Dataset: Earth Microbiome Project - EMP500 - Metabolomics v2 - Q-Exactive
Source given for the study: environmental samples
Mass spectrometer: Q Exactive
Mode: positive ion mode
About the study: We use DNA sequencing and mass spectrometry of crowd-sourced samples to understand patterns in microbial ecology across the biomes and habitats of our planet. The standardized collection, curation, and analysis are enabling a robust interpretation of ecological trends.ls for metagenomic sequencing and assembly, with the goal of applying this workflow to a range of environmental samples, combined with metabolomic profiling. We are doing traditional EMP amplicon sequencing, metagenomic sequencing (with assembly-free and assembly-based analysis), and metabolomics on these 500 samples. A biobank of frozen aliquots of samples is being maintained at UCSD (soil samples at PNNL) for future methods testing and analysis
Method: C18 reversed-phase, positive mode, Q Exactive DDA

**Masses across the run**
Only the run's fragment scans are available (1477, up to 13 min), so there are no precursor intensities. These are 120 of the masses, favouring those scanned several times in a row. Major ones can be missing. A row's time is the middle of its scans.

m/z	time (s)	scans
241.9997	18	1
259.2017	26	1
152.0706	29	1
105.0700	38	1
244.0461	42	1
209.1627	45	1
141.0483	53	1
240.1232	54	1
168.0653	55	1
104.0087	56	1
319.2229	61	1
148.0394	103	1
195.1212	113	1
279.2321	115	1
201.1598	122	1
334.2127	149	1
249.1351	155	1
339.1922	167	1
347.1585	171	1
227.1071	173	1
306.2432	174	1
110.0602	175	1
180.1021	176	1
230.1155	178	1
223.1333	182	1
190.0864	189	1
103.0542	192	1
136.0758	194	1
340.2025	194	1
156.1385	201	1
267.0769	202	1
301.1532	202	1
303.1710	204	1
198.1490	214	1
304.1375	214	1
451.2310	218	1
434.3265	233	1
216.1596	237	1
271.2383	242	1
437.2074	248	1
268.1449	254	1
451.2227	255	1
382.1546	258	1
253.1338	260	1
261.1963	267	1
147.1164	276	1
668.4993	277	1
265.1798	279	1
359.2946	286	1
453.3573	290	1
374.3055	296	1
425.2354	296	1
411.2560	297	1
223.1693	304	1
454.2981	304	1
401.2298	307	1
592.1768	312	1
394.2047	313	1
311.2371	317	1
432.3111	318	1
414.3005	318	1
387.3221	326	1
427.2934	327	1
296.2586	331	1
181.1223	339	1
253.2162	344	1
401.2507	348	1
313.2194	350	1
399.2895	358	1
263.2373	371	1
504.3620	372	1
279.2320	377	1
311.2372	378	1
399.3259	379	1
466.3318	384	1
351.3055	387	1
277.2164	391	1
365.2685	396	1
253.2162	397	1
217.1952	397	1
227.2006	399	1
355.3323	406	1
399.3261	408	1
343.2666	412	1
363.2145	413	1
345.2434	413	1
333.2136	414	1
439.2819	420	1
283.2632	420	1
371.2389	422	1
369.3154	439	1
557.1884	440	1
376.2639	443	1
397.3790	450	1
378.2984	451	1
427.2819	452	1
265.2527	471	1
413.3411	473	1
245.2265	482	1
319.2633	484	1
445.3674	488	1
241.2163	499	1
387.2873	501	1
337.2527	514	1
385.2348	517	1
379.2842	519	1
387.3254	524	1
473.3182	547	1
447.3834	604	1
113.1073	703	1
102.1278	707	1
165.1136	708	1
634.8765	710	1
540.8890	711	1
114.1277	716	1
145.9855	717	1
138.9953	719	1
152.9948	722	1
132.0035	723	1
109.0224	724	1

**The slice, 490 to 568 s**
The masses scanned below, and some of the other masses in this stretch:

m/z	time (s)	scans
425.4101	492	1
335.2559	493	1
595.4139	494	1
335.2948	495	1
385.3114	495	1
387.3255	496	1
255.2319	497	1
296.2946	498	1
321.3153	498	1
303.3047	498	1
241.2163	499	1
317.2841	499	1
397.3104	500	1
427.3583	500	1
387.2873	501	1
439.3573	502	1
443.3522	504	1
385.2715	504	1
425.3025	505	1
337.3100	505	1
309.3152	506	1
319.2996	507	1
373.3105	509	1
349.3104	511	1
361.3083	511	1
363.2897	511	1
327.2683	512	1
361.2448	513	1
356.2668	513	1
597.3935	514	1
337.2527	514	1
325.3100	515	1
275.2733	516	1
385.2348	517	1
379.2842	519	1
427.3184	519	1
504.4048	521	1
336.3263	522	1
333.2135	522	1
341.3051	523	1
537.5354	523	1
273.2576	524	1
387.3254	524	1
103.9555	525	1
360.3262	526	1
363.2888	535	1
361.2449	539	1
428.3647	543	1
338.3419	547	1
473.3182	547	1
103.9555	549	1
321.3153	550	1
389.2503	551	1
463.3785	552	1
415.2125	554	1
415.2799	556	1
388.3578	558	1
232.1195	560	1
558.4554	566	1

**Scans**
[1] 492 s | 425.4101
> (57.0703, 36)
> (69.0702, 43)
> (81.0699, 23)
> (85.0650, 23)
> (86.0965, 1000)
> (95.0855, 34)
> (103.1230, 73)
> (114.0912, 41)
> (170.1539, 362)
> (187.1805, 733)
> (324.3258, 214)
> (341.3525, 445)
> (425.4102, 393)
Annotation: C26H53N2O2+; most likely C26H52N2O2 as [M+H]+. No structure assigned. (p = 0.87).
Peaks: 425.4102 precursor | 341.3525 C21H45N2O+ (loss of C5H8O) | 324.3258 C21H42NO+ | 187.1805 C10H23N2O+ | 170.1539 C10H20NO+ | 114.0912 C6H12NO+ | 103.1230 C5H15N2+ | 86.0965 C5H12N+ | 69.0702 C5H9+

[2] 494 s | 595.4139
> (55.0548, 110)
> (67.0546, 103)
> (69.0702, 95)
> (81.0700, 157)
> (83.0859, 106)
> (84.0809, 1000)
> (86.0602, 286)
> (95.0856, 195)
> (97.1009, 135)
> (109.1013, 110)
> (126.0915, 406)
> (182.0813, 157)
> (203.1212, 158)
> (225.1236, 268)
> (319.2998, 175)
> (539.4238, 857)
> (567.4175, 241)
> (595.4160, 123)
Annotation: Tentative composition C33H59N2O5S+. (p = 0.69).
Peaks: 595.4160 precursor | 567.4175 C32H59N2O4S+ (loss of CO) | 539.4238 C31H59N2O3S+ (loss of C2O2) | 319.2998 C22H39O+ | 225.1236 C11H17N2O3+ | 203.1212 C9H19N2OS+ | 182.0813 C9H12NO3+ | 126.0915 C7H12NO+ | 109.1013 C8H13+ | 97.1009 C7H13+ | 95.0856 C7H11+ | 86.0602 C4H8NO+ | 84.0809 C5H10N+ | 83.0859 C6H11+ | 81.0700 C6H9+ | 69.0702 C5H9+ | 67.0546 C5H7+ | 55.0548 C4H7+

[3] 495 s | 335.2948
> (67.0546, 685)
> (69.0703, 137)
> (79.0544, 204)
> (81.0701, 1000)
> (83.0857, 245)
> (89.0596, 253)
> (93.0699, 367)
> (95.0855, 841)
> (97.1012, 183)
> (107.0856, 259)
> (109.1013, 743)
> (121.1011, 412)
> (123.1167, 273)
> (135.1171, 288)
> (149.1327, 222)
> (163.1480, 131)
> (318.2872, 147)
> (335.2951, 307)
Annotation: Composition C22H39O2+; not identified further. (p = 1.00).
Peaks: 335.2951 precursor | 163.1480 C12H19+ | 149.1327 C11H17+ | 123.1167 C9H15+ | 109.1013 C8H13+ | 107.0856 C8H11+ | 97.1012 C7H13+ | 95.0855 C7H11+ | 93.0699 C7H9+ | 83.0857 C6H11+ | 81.0701 C6H9+ | 79.0544 C6H7+ | 69.0703 C5H9+ | 67.0546 C5H7+

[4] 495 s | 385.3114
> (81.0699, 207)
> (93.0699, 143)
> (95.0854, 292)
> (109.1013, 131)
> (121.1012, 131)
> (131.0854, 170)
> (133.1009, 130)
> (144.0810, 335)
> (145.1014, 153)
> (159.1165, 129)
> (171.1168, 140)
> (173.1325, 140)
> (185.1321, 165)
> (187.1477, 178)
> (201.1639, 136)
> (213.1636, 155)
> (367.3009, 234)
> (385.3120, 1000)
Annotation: Composition C26H41O2+; not identified further. (p = 1.00).
Peaks: 385.3120 precursor | 367.3009 C26H39O+ (loss of H2O) | 213.1636 C16H21+ | 201.1639 C15H21+ | 187.1477 C14H19+ | 185.1321 C14H17+ | 173.1325 C13H17+ | 171.1168 C13H15+ | 159.1165 C12H15+ | 145.1014 C11H13+ | 131.0854 C10H11+ | 109.1013 C8H13+ | 95.0854 C7H11+ | 93.0699 C7H9+ | 81.0699 C6H9+

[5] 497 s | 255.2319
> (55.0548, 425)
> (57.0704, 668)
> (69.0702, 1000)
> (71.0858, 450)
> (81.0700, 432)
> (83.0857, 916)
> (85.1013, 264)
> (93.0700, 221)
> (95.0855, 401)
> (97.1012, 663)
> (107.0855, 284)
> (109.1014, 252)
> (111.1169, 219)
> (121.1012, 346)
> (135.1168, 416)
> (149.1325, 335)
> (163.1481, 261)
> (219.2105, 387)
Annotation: Composition C16H31O2+; not identified further. (p = 1.00).
Peaks: 219.2105 C16H27+ (loss of 2 H2O) | 111.1169 C8H15+ | 109.1014 C8H13+ | 107.0855 C8H11+ | 97.1012 C7H13+ | 95.0855 C7H11+ | 93.0700 C7H9+ | 85.1013 C6H13+ | 83.0857 C6H11+ | 81.0700 C6H9+ | 71.0858 C5H11+ | 69.0702 C5H9+ | 57.0704 C4H9+ | 55.0548 C4H7+

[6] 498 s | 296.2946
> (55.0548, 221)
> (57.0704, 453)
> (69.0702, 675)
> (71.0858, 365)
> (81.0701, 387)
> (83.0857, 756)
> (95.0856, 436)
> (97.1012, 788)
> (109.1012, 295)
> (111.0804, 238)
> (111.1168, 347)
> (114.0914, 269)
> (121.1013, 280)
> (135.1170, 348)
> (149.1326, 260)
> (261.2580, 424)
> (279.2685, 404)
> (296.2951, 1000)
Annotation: Level 3: related to FA 22:1 amide, with -C3H6 (-42.0470 Da). Likely C19H37NO, observed as [M+H]+. Likely change: C3H6 fewer (shorter chain).
Peaks: 296.2951 precursor | 279.2685 C19H35O+ (loss of NH3) | 261.2580 C19H33+ (loss of H2O + NH3) | 149.1326 C11H17+ | 114.0914 C6H12NO+ | 111.1168 C8H15+ | 111.0804 C7H11O+ | 109.1012 C8H13+ | 97.1012 C7H13+ | 95.0856 C7H11+ | 83.0857 C6H11+ | 81.0701 C6H9+ | 71.0858 C5H11+ | 69.0702 C5H9+ | 57.0704 C4H9+ | 55.0548 C4H7+

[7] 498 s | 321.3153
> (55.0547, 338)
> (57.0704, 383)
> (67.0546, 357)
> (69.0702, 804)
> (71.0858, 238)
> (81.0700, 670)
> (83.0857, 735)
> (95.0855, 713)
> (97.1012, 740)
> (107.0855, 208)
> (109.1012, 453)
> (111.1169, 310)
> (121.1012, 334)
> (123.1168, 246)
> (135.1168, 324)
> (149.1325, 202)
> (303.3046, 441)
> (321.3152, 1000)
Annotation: Composition C22H41O+; not identified further. (p = 1.00). Likely class: Fatty Acyls.
Peaks: 321.3152 precursor | 303.3046 C22H39+ (loss of H2O) | 149.1325 C11H17+ | 123.1168 C9H15+ | 111.1169 C8H15+ | 109.1012 C8H13+ | 107.0855 C8H11+ | 97.1012 C7H13+ | 95.0855 C7H11+ | 83.0857 C6H11+ | 81.0700 C6H9+ | 71.0858 C5H11+ | 69.0702 C5H9+ | 67.0546 C5H7+ | 57.0704 C4H9+ | 55.0547 C4H7+

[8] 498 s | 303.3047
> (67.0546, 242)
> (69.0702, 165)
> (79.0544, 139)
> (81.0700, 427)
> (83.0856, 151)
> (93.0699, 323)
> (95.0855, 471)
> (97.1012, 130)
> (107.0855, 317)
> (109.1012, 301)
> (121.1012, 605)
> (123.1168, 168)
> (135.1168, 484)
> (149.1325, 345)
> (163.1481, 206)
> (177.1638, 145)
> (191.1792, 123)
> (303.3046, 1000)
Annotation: Composition C22H39+; not identified further. (p = 0.98).
Peaks: 303.3046 precursor | 191.1792 C14H23+ | 177.1638 C13H21+ | 163.1481 C12H19+ | 149.1325 C11H17+ | 123.1168 C9H15+ | 109.1012 C8H13+ | 107.0855 C8H11+ | 97.1012 C7H13+ | 95.0855 C7H11+ | 93.0699 C7H9+ | 83.0856 C6H11+ | 81.0700 C6H9+ | 79.0544 C6H7+ | 69.0702 C5H9+ | 67.0546 C5H7+

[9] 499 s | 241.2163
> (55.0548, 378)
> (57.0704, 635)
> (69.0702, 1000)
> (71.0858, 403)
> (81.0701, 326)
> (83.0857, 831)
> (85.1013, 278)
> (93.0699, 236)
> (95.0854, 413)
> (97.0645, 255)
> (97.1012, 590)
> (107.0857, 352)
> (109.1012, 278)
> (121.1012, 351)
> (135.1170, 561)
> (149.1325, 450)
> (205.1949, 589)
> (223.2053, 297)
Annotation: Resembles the [M+H-H2O]+ spectrum of 16-hydroxypalmitic acid (O=C(O)CCCCCCCCCCCCCCCO, m/z 255.2319); the precursor differs by -CH2. That gives C15H29O2+.
Peaks: 223.2053 C15H27O+ (loss of H2O) | 205.1949 C15H25+ (loss of 2 H2O) | 109.1012 C8H13+ | 107.0857 C8H11+ | 97.1012 C7H13+ | 97.0645 C6H9O+ | 95.0854 C7H11+ | 93.0699 C7H9+ | 85.1013 C6H13+ | 83.0857 C6H11+ | 81.0701 C6H9+ | 71.0858 C5H11+ | 69.0702 C5H9+ | 57.0704 C4H9+ | 55.0548 C4H7+

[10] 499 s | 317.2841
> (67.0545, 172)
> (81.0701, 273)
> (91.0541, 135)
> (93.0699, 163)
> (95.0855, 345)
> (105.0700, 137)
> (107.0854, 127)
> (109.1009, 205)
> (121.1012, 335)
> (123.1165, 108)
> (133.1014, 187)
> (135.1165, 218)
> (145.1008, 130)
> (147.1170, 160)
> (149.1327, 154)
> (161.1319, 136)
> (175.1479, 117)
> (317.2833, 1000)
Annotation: Composition C22H37O+; not identified further. (p = 1.00).
Peaks: 317.2833 precursor | 175.1479 C13H19+ | 161.1319 C12H17+ | 149.1327 C11H17+ | 145.1008 C11H13+ | 123.1165 C9H15+ | 109.1009 C8H13+ | 107.0854 C8H11+ | 105.0700 C8H9+ | 95.0855 C7H11+ | 93.0699 C7H9+ | 91.0541 C7H7+ | 81.0701 C6H9+ | 67.0545 C5H7+

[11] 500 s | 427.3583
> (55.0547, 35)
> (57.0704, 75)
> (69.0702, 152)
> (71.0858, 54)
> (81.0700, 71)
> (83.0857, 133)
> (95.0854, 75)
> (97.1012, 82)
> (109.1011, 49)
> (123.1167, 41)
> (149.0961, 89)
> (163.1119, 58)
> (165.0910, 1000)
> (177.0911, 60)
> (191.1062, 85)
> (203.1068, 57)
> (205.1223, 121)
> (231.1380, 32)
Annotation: Composition C29H47O2+; not identified further. (p = 0.99). Likely class: Prenol lipids.
Peaks: 205.1223 C13H17O2+ | 203.1068 C13H15O2+ | 191.1062 C12H15O2+ | 177.0911 C11H13O2+ | 165.0910 C10H13O2+ | 163.1119 C11H15O+ | 149.0961 C10H13O+ | 123.1167 C9H15+ | 109.1011 C8H13+ | 97.1012 C7H13+ | 95.0854 C7H11+ | 83.0857 C6H11+ | 81.0700 C6H9+ | 71.0858 C5H11+ | 69.0702 C5H9+ | 57.0704 C4H9+

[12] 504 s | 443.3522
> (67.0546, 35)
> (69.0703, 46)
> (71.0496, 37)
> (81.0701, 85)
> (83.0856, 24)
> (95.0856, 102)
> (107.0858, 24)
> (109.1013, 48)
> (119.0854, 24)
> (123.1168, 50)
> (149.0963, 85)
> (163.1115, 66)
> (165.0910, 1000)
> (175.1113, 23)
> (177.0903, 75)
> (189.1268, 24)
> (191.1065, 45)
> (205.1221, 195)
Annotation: Composition C29H47O3+; not identified further. (p = 1.00).
Peaks: 205.1221 C13H17O2+ | 191.1065 C12H15O2+ | 177.0903 C11H13O2+ | 165.0910 C10H13O2+ | 163.1115 C11H15O+ | 149.0963 C10H13O+ | 123.1168 C9H15+ | 109.1013 C8H13+ | 95.0856 C7H11+ | 81.0701 C6H9+ | 69.0703 C5H9+

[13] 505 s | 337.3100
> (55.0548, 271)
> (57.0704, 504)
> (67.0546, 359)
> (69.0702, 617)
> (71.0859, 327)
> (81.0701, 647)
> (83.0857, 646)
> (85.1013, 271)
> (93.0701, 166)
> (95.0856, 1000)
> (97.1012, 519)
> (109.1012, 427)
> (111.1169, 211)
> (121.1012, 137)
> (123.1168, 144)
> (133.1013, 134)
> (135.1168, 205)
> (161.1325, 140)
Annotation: Composition C22H41O2+; not identified further. (p = 1.00).
Peaks: 161.1325 C12H17+ | 123.1168 C9H15+ | 111.1169 C8H15+ | 109.1012 C8H13+ | 97.1012 C7H13+ | 95.0856 C7H11+ | 93.0701 C7H9+ | 85.1013 C6H13+ | 83.0857 C6H11+ | 81.0701 C6H9+ | 71.0859 C5H11+ | 69.0702 C5H9+ | 67.0546 C5H7+ | 57.0704 C4H9+ | 55.0548 C4H7+

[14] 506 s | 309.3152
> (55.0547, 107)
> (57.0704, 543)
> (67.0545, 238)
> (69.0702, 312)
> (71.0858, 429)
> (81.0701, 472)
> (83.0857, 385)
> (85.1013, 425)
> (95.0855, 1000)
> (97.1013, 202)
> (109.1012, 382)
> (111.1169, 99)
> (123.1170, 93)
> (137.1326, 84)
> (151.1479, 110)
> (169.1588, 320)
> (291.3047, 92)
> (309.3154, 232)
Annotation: Tentatively the lipid FOH 21:2 (C21H40O, [M+H]+). (p = 0.51).
Peaks: 309.3154 precursor | 291.3047 C21H39+ (loss of H2O) | 169.1588 C11H21O+ | 151.1479 C11H19+ | 137.1326 C10H17+ | 123.1170 C9H15+ | 111.1169 C8H15+ | 109.1012 C8H13+ | 97.1013 C7H13+ | 95.0855 C7H11+ | 85.1013 C6H13+ | 83.0857 C6H11+ | 81.0701 C6H9+ | 71.0858 C5H11+ | 69.0702 C5H9+ | 67.0545 C5H7+ | 57.0704 C4H9+ | 55.0547 C4H7+

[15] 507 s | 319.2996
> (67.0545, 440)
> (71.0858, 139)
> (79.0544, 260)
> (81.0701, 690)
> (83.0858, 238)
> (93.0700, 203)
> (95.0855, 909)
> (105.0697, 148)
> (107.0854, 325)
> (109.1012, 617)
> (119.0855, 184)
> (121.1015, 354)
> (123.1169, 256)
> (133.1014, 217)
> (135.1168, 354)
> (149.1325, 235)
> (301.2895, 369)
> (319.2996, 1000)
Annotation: C22H39O+; most likely C22H40O2 as [M+H-H2O]+. No structure assigned. (p = 0.82).
Peaks: 319.2996 precursor | 301.2895 C22H37+ (loss of H2O) | 149.1325 C11H17+ | 123.1169 C9H15+ | 119.0855 C9H11+ | 109.1012 C8H13+ | 107.0854 C8H11+ | 105.0697 C8H9+ | 95.0855 C7H11+ | 93.0700 C7H9+ | 83.0858 C6H11+ | 81.0701 C6H9+ | 79.0544 C6H7+ | 71.0858 C5H11+ | 67.0545 C5H7+

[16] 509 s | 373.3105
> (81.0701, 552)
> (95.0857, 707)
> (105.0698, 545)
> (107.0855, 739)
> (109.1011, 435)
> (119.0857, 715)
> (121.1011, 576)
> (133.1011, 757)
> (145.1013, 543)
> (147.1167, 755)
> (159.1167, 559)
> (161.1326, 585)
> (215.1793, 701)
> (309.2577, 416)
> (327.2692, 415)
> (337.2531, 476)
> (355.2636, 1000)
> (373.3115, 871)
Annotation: Tentative composition C25H41O2+. (p = 0.73).
Peaks: 373.3115 precursor | 327.2692 C23H35O+ (loss of C2H6O) | 309.2577 C23H33+ | 215.1793 C16H23+ | 161.1326 C12H17+ | 159.1167 C12H15+ | 145.1013 C11H13+ | 119.0857 C9H11+ | 109.1011 C8H13+ | 107.0855 C8H11+ | 105.0698 C8H9+ | 95.0857 C7H11+ | 81.0701 C6H9+

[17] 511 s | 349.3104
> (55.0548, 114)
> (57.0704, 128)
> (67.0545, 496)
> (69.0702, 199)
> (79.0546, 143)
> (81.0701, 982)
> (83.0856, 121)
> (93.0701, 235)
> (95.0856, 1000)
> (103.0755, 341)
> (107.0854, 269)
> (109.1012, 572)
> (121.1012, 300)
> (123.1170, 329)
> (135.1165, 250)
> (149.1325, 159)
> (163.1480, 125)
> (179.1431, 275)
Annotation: Composition C23H41O2+; not identified further. (p = 1.00).
Peaks: 179.1431 C12H19O+ | 163.1480 C12H19+ | 149.1325 C11H17+ | 123.1170 C9H15+ | 109.1012 C8H13+ | 107.0854 C8H11+ | 103.0755 C5H11O2+ | 95.0856 C7H11+ | 93.0701 C7H9+ | 83.0856 C6H11+ | 81.0701 C6H9+ | 79.0546 C6H7+ | 69.0702 C5H9+ | 67.0545 C5H7+ | 57.0704 C4H9+ | 55.0548 C4H7+

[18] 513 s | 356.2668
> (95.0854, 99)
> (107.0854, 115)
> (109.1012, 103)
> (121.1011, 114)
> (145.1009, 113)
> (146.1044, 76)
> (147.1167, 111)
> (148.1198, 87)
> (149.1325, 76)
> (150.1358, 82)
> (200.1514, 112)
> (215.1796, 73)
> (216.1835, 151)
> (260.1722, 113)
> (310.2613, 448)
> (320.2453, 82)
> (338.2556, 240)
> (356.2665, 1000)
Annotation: Composition C24H35O2+; not identified further. What was isolated is the M+1 isotope of that ion.

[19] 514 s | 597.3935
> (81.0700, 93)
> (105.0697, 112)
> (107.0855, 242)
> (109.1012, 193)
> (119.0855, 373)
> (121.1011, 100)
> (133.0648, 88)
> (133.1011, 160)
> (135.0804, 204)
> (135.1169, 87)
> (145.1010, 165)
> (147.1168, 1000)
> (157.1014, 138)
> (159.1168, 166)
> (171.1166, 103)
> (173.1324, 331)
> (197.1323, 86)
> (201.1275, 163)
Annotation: Composition C40H53O4+; not identified further. (p = 1.00).
Peaks: 201.1275 C14H17O+ | 197.1323 C15H17+ | 173.1324 C13H17+ | 171.1166 C13H15+ | 159.1168 C12H15+ | 157.1014 C12H13+ | 145.1010 C11H13+ | 135.0804 C9H11O+ | 133.0648 C9H9O+ | 119.0855 C9H11+ | 109.1012 C8H13+ | 107.0855 C8H11+ | 105.0697 C8H9+ | 81.0700 C6H9+

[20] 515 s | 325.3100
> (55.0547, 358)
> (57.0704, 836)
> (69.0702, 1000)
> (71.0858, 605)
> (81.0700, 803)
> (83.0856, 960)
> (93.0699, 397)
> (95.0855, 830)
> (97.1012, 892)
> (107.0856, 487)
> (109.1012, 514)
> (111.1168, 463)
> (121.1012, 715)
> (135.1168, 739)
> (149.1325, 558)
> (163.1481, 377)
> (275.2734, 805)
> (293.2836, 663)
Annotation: Composition C21H41O2+; not identified further. (p = 1.00). Likely class: Fatty Acyls.
Peaks: 293.2836 C20H37O+ (loss of CH4O) | 275.2734 C20H35+ | 163.1481 C12H19+ | 149.1325 C11H17+ | 111.1168 C8H15+ | 109.1012 C8H13+ | 107.0856 C8H11+ | 97.1012 C7H13+ | 95.0855 C7H11+ | 93.0699 C7H9+ | 83.0856 C6H11+ | 81.0700 C6H9+ | 71.0858 C5H11+ | 69.0702 C5H9+ | 57.0704 C4H9+ | 55.0547 C4H7+

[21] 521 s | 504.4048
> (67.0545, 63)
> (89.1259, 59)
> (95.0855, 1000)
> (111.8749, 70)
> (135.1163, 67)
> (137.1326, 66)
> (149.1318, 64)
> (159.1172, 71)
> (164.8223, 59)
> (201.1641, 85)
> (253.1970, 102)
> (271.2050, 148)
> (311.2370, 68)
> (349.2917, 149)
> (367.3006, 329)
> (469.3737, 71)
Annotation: Tentative composition C31H54NO4+. (p = 0.74).
Peaks: 271.2050 C19H27O+ | 201.1641 C15H21+ | 159.1172 C12H15+ | 149.1318 C11H17+ | 137.1326 C10H17+ | 95.0855 C7H11+ | 67.0545 C5H7+

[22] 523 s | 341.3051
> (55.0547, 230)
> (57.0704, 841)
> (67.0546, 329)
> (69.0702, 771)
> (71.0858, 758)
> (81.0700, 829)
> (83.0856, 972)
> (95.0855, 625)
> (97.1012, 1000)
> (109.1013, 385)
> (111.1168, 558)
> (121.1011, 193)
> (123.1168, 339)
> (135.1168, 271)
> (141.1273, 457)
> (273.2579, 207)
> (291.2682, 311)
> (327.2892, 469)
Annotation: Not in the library, but it fragments like Methyl 12-hydroxyoctadecanoate (CCCCCCC(O)CCCCCCCCCCC(=O)OC) offset by +26.0157 = +C2H2. Likely C21H40O3, observed as [M+H]+. Suggests C2H2 more (two carbons and a double bond). Treat the relationship as a lead only.
Peaks: 291.2682 C20H35O+ | 273.2579 C20H33+ | 123.1168 C9H15+ | 111.1168 C8H15+ | 109.1013 C8H13+ | 97.1012 C7H13+ | 95.0855 C7H11+ | 83.0856 C6H11+ | 81.0700 C6H9+ | 71.0858 C5H11+ | 69.0702 C5H9+ | 67.0546 C5H7+ | 57.0704 C4H9+ | 55.0547 C4H7+

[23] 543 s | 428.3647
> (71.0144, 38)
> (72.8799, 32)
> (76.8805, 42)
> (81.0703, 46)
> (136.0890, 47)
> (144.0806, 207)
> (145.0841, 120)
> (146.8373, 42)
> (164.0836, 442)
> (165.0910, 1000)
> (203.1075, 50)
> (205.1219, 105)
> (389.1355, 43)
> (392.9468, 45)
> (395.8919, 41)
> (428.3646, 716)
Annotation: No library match. Tentative formulas, best first: C25H51NO2P+ 0.08. Fragments with one fitting formula: 144.0806 C10H10N+.

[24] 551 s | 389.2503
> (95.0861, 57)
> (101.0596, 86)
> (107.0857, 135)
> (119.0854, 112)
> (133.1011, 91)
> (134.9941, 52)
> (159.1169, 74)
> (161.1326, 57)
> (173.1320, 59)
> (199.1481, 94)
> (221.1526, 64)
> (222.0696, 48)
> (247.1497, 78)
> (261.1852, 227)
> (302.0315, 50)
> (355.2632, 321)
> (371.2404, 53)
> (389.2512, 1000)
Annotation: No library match. Tentative formulas, best first: C24H37O2S+ 0.09. Neutral losses: H2O to 371.2404, H2S to 355.2632. Fragments with one fitting formula: 161.1326 C12H17+, 159.1169 C12H15+, 119.0854 C9H11+, 107.0857 C8H11+, 101.0596 C5H9O2+, 95.0861 C7H11+.

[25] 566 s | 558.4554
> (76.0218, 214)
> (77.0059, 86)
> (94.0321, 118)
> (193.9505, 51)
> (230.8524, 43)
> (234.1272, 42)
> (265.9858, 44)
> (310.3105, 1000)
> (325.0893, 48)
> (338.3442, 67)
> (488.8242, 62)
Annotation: Precursor ion composition C32H64NO4S+; no structure assigned.
Peaks: 310.3105 C20H40NO+ | 94.0321 C2H8NOS+ | 77.0059 C2H5OS+ | 76.0218 C2H6NS+

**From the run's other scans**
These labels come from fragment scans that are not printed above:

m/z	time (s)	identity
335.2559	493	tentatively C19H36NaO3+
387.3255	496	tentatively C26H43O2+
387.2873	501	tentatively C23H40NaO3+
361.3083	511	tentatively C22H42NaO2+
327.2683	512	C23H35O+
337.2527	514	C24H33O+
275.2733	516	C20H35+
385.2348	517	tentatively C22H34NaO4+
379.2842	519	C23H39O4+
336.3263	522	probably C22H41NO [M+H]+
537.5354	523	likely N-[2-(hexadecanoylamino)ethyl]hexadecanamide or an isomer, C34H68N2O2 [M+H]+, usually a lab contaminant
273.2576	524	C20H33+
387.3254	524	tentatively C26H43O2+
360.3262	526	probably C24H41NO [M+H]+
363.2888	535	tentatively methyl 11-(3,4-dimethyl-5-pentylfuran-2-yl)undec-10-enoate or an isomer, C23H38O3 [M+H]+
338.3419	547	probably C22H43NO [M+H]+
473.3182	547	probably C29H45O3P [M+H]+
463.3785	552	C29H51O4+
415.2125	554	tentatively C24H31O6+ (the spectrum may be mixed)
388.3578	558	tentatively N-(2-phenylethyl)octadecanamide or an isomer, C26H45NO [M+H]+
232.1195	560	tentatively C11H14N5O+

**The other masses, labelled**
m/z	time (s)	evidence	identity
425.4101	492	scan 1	probably C26H52N2O2 [M+H]+
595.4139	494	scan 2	tentatively C33H59N2O5S+
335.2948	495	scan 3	C22H39O2+
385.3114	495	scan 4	C26H41O2+
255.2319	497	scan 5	C16H31O2+
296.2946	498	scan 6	probably C19H37NO [M+H]+
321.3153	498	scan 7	C22H41O+
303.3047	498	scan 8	C22H39+
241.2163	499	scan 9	C15H29O2+
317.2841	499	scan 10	C22H37O+
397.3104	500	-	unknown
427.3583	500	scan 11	C29H47O2+
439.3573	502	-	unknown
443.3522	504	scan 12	C29H47O3+
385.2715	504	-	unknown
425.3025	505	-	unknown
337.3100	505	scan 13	C22H41O2+
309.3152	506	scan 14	tentatively FOH 21:2, C21H40O [M+H]+
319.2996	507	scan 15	probably C22H40O2 [M+H-H2O]+
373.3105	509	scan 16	tentatively C25H41O2+
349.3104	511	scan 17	C23H41O2+
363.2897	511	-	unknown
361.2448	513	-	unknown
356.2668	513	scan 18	perhaps an isotope peak of C24H35O2+
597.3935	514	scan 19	C40H53O4+
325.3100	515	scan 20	C21H41O2+
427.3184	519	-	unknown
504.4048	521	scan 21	tentatively C31H54NO4+
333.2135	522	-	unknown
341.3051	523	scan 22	probably C21H40O3 [M+H]+
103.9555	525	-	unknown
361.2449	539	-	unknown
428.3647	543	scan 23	unknown
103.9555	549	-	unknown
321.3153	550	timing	probably [M+H-NH3]+ of the molecule that gives 338.3419 (C22H43NO)
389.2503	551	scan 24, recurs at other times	unknown (perhaps background, or a peak's tail)
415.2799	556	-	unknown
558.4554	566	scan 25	C32H64NO4S+

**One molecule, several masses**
- At 547 s, 2 masses probably come from one molecule, C22H43NO: 338.3419 [M+H]+ and 321.3153 [M+H-NH3]+.